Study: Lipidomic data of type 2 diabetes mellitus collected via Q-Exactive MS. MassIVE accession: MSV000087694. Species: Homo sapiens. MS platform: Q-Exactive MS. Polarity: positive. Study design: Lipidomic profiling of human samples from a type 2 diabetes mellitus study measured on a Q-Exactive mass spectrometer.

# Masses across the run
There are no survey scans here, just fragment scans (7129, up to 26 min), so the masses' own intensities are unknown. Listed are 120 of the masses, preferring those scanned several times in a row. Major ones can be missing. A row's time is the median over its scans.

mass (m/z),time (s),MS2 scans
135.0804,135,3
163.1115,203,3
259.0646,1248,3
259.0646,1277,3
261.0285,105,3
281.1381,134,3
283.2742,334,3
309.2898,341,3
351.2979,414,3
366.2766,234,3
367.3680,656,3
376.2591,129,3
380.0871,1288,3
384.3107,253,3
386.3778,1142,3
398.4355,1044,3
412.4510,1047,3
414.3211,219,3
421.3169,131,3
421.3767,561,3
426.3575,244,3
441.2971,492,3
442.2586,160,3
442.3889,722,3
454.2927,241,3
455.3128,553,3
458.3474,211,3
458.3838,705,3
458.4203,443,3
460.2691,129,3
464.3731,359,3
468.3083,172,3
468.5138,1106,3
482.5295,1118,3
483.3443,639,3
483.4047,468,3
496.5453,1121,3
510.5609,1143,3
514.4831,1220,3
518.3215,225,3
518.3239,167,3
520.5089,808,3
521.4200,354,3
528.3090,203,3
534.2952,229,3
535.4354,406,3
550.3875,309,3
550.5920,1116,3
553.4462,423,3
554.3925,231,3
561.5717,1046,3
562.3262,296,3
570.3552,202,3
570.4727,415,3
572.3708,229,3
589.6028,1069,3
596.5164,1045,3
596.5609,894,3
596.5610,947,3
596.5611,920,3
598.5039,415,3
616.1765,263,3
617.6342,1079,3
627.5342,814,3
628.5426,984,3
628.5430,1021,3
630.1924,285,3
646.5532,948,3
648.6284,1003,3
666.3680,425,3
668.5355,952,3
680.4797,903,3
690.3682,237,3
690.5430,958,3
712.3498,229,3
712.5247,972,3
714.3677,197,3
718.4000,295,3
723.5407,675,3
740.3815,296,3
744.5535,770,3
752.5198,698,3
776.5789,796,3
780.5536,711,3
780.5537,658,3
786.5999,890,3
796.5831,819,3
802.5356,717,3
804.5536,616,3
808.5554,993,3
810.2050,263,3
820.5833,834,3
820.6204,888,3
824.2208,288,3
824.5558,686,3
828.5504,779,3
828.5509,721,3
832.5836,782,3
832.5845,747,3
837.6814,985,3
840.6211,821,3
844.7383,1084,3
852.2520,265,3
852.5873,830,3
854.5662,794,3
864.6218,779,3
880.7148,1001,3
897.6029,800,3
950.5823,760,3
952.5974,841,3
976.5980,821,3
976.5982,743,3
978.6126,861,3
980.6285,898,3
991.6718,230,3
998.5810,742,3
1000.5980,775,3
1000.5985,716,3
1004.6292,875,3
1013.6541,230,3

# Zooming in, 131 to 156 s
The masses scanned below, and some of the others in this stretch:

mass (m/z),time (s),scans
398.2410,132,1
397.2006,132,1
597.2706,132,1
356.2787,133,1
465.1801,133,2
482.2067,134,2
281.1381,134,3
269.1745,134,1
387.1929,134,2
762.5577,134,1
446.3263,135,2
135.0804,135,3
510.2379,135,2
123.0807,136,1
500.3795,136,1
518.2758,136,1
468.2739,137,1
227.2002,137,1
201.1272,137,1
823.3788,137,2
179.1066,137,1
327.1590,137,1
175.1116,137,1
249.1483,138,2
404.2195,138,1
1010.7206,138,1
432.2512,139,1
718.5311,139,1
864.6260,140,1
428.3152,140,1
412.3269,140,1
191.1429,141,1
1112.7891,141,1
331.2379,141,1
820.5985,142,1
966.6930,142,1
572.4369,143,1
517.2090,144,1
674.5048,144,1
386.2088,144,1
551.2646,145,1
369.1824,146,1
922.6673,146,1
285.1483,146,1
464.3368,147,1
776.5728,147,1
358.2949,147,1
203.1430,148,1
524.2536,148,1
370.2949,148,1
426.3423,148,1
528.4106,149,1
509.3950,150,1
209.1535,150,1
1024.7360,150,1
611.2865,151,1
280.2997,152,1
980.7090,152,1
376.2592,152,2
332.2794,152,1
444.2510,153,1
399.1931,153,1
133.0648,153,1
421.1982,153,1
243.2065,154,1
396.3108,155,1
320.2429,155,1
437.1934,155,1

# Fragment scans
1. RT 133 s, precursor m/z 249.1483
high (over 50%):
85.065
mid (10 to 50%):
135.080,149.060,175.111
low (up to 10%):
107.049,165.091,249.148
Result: Composition C15H21O3+; not identified further.
Ranked candidates for C15H20O3 [M+H]+:
  1-(4-ethoxyphenyl)-2-(1-methoxycyclobutyl)ethanone, CCOc1ccc(C(=O)CC2(OC)CCC2)cc1 8%
  1-(4-ethoxyphenyl)-2-(oxan-2-yl)ethanone, CCOc1ccc(C(=O)CC2CCCCO2)cc1 5%
  something else 87%

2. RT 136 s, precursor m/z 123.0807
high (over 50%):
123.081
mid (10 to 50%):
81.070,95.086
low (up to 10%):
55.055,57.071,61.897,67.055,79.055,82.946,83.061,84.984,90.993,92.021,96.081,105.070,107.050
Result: Likely formula C8H10O ([M+H]+, ion C8H11O+).

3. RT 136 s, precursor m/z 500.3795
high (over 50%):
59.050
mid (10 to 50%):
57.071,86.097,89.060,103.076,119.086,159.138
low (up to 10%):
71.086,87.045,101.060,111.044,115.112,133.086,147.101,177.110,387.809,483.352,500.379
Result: Composition C24H54NO9+; not identified further.

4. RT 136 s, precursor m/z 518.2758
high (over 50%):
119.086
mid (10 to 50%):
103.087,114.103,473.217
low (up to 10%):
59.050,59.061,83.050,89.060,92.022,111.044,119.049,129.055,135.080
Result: Low-mass fragments fit 119.086 C9H11+, 119.049 C8H7O+, 114.103 C5H12N3+, 103.087 C4H11N2O+. Tentative formulas, best first: C29H36N5O4+, score 0.09. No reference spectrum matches.

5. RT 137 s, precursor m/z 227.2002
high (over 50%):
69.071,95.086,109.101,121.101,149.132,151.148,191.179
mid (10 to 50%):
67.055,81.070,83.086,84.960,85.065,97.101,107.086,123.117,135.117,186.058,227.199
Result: Assigned product ions: 191.179 C14H23+, 151.148 C11H19+, 121.101 C9H13+, 109.101 C8H13+, 95.086 C7H11+, 69.071 C5H9+. Likely formula C14H26O2 ([M+H]+, ion C14H27O2+).

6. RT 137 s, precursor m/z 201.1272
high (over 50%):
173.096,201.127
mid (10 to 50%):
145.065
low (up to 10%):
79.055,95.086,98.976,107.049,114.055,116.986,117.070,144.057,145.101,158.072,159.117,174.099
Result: Fragments: 173.096 C12H13O+, 145.101 C11H13+, 145.065 C10H9O+, 117.070 C9H9+, 107.049 C7H7O+, 79.055 C6H7+. Composition C14H17O+; not identified further.
Ranked candidates for C14H18O2 [M+H-H2O]+:
  3-(4-ethoxyphenyl)cyclohex-2-en-1-ol, CCOc1ccc(C2=CC(O)CCC2)cc1 6%
  cyclopenten-1-yl-(4-ethoxyphenyl)methanol, CCOc1ccc(C(O)C2=CCCC2)cc1 5%
  6-(4-ethoxyphenyl)bicyclo[3.1.0]hexan-6-ol, CCOc1ccc(C2(O)C3CCCC32)cc1 3%
  1-(4-ethoxyphenyl)cyclohex-2-en-1-ol, CCOc1ccc(C2(O)C=CCCC2)cc1 3%
  something else 83%

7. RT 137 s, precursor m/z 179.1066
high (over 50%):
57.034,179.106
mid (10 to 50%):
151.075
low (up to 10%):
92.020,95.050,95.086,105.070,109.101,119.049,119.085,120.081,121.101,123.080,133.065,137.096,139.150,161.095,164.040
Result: Likely formula C11H14O2 ([M+H]+, ion C11H15O2+).
Ranked candidates for C11H14O2 [M+H]+:
  1-(4-ethoxyphenyl)propan-1-one, CCOc1ccc(C(=O)CC)cc1 6%
  5-phenylvaleric acid, O=C(O)CCCCc1ccccc1 4%
  something else 90%

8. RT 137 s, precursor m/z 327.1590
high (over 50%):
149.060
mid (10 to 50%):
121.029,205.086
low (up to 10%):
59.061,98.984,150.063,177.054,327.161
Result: Likely formula C20H22O4 ([M+H]+, ion C20H23O4+).
Ranked candidates for C20H22O4 [M+H]+:
  CCOc1ccc(C(=O)CCC(=O)c2ccc(OCC)cc2)cc1 (in silico) 21%
  something else 79%

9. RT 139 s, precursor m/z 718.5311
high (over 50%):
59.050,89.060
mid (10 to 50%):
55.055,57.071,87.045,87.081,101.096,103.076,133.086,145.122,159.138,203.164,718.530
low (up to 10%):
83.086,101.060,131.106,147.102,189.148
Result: Fragments: 89.060 C4H9O2+, 59.050 C3H7O+. Likely formula C35H72O13 ([M+NH4]+, ion C35H76NO13+).

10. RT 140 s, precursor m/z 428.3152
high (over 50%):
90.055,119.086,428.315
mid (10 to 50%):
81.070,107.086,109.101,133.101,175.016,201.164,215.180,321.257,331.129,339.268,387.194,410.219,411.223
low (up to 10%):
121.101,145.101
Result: Composition C27H42NO3+; not identified further. Class: Steroids and steroid derivatives.

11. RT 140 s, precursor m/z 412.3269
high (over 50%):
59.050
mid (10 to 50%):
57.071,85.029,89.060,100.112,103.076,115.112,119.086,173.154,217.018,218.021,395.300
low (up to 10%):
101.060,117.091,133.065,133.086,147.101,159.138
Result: Best ion formula, uncertain: C20H46NO7+. A better scan would help confirm this.

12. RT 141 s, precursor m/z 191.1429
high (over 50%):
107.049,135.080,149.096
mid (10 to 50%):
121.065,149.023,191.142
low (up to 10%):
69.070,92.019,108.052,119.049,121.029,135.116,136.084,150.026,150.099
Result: Composition C13H19O+; not identified further.

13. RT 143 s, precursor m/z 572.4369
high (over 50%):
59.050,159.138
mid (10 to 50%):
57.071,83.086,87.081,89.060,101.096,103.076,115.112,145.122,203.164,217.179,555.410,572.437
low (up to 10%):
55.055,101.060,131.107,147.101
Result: Likely formula C28H58O10 ([M+NH4]+, ion C28H62NO10+).

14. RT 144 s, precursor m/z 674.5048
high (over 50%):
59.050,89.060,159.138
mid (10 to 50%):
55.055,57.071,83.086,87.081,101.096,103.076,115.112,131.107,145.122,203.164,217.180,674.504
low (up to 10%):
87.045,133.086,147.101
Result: Fragments: 203.164 C11H23O3+, 159.138 C9H19O2+, 103.076 C5H11O2+, 101.096 C6H13O+, 89.060 C4H9O2+, 59.050 C3H7O+. Likely formula C33H68O12 ([M+NH4]+, ion C33H72NO12+). Class: Organooxygen compounds.

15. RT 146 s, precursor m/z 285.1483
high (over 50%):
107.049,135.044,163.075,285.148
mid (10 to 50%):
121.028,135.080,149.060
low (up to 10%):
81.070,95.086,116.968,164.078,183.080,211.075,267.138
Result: Assigned product ions: 163.075 C10H11O2+, 149.060 C9H9O2+, 135.080 C9H11O+, 135.044 C8H7O2+, 121.028 C7H5O2+, 107.049 C7H7O+. Likely formula C18H20O3 ([M+H]+, ion C18H21O3+).
Ranked candidates for C18H20O3 [M+H]+:
  1,2-bis(4-ethoxyphenyl)ethanone, CCOc1ccc(CC(=O)c2ccc(OCC)cc2)cc1 16%
  2,2-bis(4-ethoxyphenyl)acetaldehyde, CCOc1ccc(C(C=O)c2ccc(OCC)cc2)cc1 9%
  something else 75%

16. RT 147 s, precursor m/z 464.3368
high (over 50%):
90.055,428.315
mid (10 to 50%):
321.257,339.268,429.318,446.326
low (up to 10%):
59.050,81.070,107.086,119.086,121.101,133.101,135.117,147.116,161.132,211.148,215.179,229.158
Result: [M+H]+, C27H45NO5, OC(=O)C(C)NC(=O)CCC(C)C1CCC2C3CCC4CC(O)CCC4(C)C3CC(O)C12C, Ala-DCA [level 2] Ambiguous: Ala-HDCA (CC(NC(=O)CCC(C)C1CCC2C3CC(O)C4CC(O)CCC4(C)C3CCC12C)C(=O)O) fits too.

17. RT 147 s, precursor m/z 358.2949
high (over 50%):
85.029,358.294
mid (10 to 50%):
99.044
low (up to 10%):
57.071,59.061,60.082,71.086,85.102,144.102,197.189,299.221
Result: Fragments are those of a acylcarnitine. Mass fits CAR 13:0, C20H39NO4, as [M+H]+.

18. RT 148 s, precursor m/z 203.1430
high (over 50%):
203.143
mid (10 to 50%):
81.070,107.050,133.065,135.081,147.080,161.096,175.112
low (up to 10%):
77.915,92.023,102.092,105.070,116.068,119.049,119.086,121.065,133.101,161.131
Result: Composition C14H19O+; not identified further.

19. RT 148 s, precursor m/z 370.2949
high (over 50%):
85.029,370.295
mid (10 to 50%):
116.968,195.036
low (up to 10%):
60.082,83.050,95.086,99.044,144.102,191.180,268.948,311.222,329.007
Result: Fragments are those of a acylcarnitine. Mass fits CAR 14:1, C21H39NO4, as [M+H]+.

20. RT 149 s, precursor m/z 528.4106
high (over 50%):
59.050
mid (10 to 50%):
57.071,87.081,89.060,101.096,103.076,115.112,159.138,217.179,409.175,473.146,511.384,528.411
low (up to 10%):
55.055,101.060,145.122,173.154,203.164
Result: Fragment formulas: 159.138 C9H19O2+, 103.076 C5H11O2+, 59.050 C3H7O+. Likely formula C26H54O9 ([M+NH4]+, ion C26H58NO9+).

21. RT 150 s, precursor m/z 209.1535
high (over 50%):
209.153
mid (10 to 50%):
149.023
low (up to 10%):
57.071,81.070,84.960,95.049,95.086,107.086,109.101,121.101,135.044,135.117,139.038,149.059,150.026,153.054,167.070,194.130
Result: Composition C13H21O2+; not identified further. Another ion of the same compound would help confirm this.

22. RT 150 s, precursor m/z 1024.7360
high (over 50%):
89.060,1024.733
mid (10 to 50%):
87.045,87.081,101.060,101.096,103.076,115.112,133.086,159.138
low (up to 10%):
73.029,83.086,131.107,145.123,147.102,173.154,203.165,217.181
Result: Low-mass fragments fit 115.112 C7H15O+, 103.076 C5H11O2+, 101.096 C6H13O+, 89.060 C4H9O2+, 87.081 C5H11O+. No formula scored well. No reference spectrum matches.

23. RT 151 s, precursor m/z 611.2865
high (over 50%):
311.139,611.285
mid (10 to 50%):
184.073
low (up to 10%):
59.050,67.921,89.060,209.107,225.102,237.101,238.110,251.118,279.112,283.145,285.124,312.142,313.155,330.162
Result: Fragments: 283.145 C17H19N2O2+, 209.107 C14H13N2+, 59.050 C3H7O+. Composition C35H39N4O6+; not identified further.

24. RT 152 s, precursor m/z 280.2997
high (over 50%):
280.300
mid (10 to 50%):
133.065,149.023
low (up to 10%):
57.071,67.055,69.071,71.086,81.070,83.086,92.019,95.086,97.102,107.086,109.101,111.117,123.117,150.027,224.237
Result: Low-mass fragments fit 109.101 C8H13+, 95.086 C7H11+, 83.086 C6H11+, 81.070 C6H9+, 69.071 C5H9+. No formula scored well. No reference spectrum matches.

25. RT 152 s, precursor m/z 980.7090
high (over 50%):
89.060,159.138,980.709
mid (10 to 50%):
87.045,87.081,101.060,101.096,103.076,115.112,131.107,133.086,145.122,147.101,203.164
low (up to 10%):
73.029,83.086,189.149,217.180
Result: Low-mass fragments fit 133.086 C6H13O3+, 103.076 C5H11O2+, 101.096 C6H13O+, 89.060 C4H9O2+, 87.045 C4H7O2+. No formula scored well. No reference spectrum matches.

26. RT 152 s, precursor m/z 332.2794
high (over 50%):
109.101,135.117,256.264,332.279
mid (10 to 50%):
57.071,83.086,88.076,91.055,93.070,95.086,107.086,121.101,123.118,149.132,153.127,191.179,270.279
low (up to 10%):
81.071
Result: Fragments: 256.264 C16H34NO+, 135.117 C10H15+, 121.101 C9H13+, 109.101 C8H13+, 95.086 C7H11+, 93.070 C7H9+. Best ion formula, uncertain: C18H38NO4+.

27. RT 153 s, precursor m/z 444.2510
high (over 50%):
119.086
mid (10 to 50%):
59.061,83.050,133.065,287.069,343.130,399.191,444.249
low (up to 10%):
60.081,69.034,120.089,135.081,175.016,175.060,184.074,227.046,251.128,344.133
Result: Low-mass fragments fit 133.065 C9H9O+, 119.086 C9H11+, 83.050 C5H7O+, 60.081 C3H10N+. No formula scored well. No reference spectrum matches.

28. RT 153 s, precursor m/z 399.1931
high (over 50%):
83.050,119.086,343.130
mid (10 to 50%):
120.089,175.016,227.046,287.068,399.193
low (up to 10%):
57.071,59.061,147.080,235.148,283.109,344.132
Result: Low-mass fragments fit 119.086 C9H11+, 83.050 C5H7O+. No formula scored well. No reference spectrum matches.

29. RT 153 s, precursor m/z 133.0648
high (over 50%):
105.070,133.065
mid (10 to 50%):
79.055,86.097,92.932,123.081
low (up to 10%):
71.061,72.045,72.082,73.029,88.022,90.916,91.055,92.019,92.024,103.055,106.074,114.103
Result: Losses from the precursor: CO to 105.070. Low-mass fragments fit 105.070 C8H9+, 103.055 C8H7+, 86.097 C5H12N+, 79.055 C6H7+. No formula scored well. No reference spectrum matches.

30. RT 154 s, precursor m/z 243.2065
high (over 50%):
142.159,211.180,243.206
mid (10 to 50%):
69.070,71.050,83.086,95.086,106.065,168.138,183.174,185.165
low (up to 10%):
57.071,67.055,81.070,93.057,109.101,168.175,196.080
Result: Losses from the precursor: C2H5NO2 to 168.175. Low-mass fragments fit 142.159 C9H20N+, 95.086 C7H11+, 83.086 C6H11+, 71.050 C4H7O+, 69.070 C5H9+. No formula scored well. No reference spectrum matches.

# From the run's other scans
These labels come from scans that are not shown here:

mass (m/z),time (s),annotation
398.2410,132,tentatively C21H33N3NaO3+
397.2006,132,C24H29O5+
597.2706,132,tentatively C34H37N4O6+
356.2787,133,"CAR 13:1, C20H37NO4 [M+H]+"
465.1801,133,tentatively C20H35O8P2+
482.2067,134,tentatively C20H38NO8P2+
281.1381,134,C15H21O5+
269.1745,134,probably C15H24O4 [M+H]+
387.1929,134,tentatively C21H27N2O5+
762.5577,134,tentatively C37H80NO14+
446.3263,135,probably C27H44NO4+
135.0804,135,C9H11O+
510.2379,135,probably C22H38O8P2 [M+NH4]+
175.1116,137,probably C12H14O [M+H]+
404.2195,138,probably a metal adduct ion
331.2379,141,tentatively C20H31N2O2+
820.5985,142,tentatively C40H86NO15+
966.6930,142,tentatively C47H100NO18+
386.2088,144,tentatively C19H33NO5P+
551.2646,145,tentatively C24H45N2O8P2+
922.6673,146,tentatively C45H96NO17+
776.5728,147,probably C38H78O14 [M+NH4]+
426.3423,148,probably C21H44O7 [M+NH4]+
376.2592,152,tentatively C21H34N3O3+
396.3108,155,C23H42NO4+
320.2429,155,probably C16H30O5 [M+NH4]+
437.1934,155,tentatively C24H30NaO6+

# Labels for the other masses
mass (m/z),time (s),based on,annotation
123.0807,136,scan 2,probably C8H10O [M+H]+
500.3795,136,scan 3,C24H54NO9+
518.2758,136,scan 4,unlabelled
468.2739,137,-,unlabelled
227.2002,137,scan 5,probably C14H26O2 [M+H]+
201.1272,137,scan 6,C14H17O+
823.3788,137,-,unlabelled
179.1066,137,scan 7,probably C11H14O2 [M+H]+
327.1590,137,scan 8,probably C20H22O4 [M+H]+
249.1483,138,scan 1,C15H21O3+
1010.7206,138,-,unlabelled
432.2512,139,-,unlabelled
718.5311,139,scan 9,probably C35H72O13 [M+NH4]+
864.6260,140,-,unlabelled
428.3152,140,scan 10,C27H42NO3+
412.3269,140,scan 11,tentatively C20H46NO7+
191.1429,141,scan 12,C13H19O+
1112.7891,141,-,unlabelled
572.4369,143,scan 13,probably C28H58O10 [M+NH4]+
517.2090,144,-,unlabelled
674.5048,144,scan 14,probably C33H68O12 [M+NH4]+
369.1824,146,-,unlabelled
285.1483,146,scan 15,probably C18H20O3 [M+H]+
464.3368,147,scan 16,"putatively Ala-DCA or an isomer, C27H45NO5 [M+H]+"
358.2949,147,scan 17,"CAR 13:0, C20H39NO4 [M+H]+"
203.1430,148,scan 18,C14H19O+
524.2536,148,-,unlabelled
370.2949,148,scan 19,"CAR 14:1, C21H39NO4 [M+H]+"
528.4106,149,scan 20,probably C26H54O9 [M+NH4]+
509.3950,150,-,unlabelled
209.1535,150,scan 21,probably C13H21O2+
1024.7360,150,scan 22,unlabelled
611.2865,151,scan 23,probably C35H39N4O6+
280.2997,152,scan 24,unlabelled
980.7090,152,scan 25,unlabelled
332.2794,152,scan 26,tentatively C18H38NO4+
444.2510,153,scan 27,unlabelled
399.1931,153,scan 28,unlabelled
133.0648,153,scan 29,unlabelled
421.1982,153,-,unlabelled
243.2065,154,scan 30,unlabelled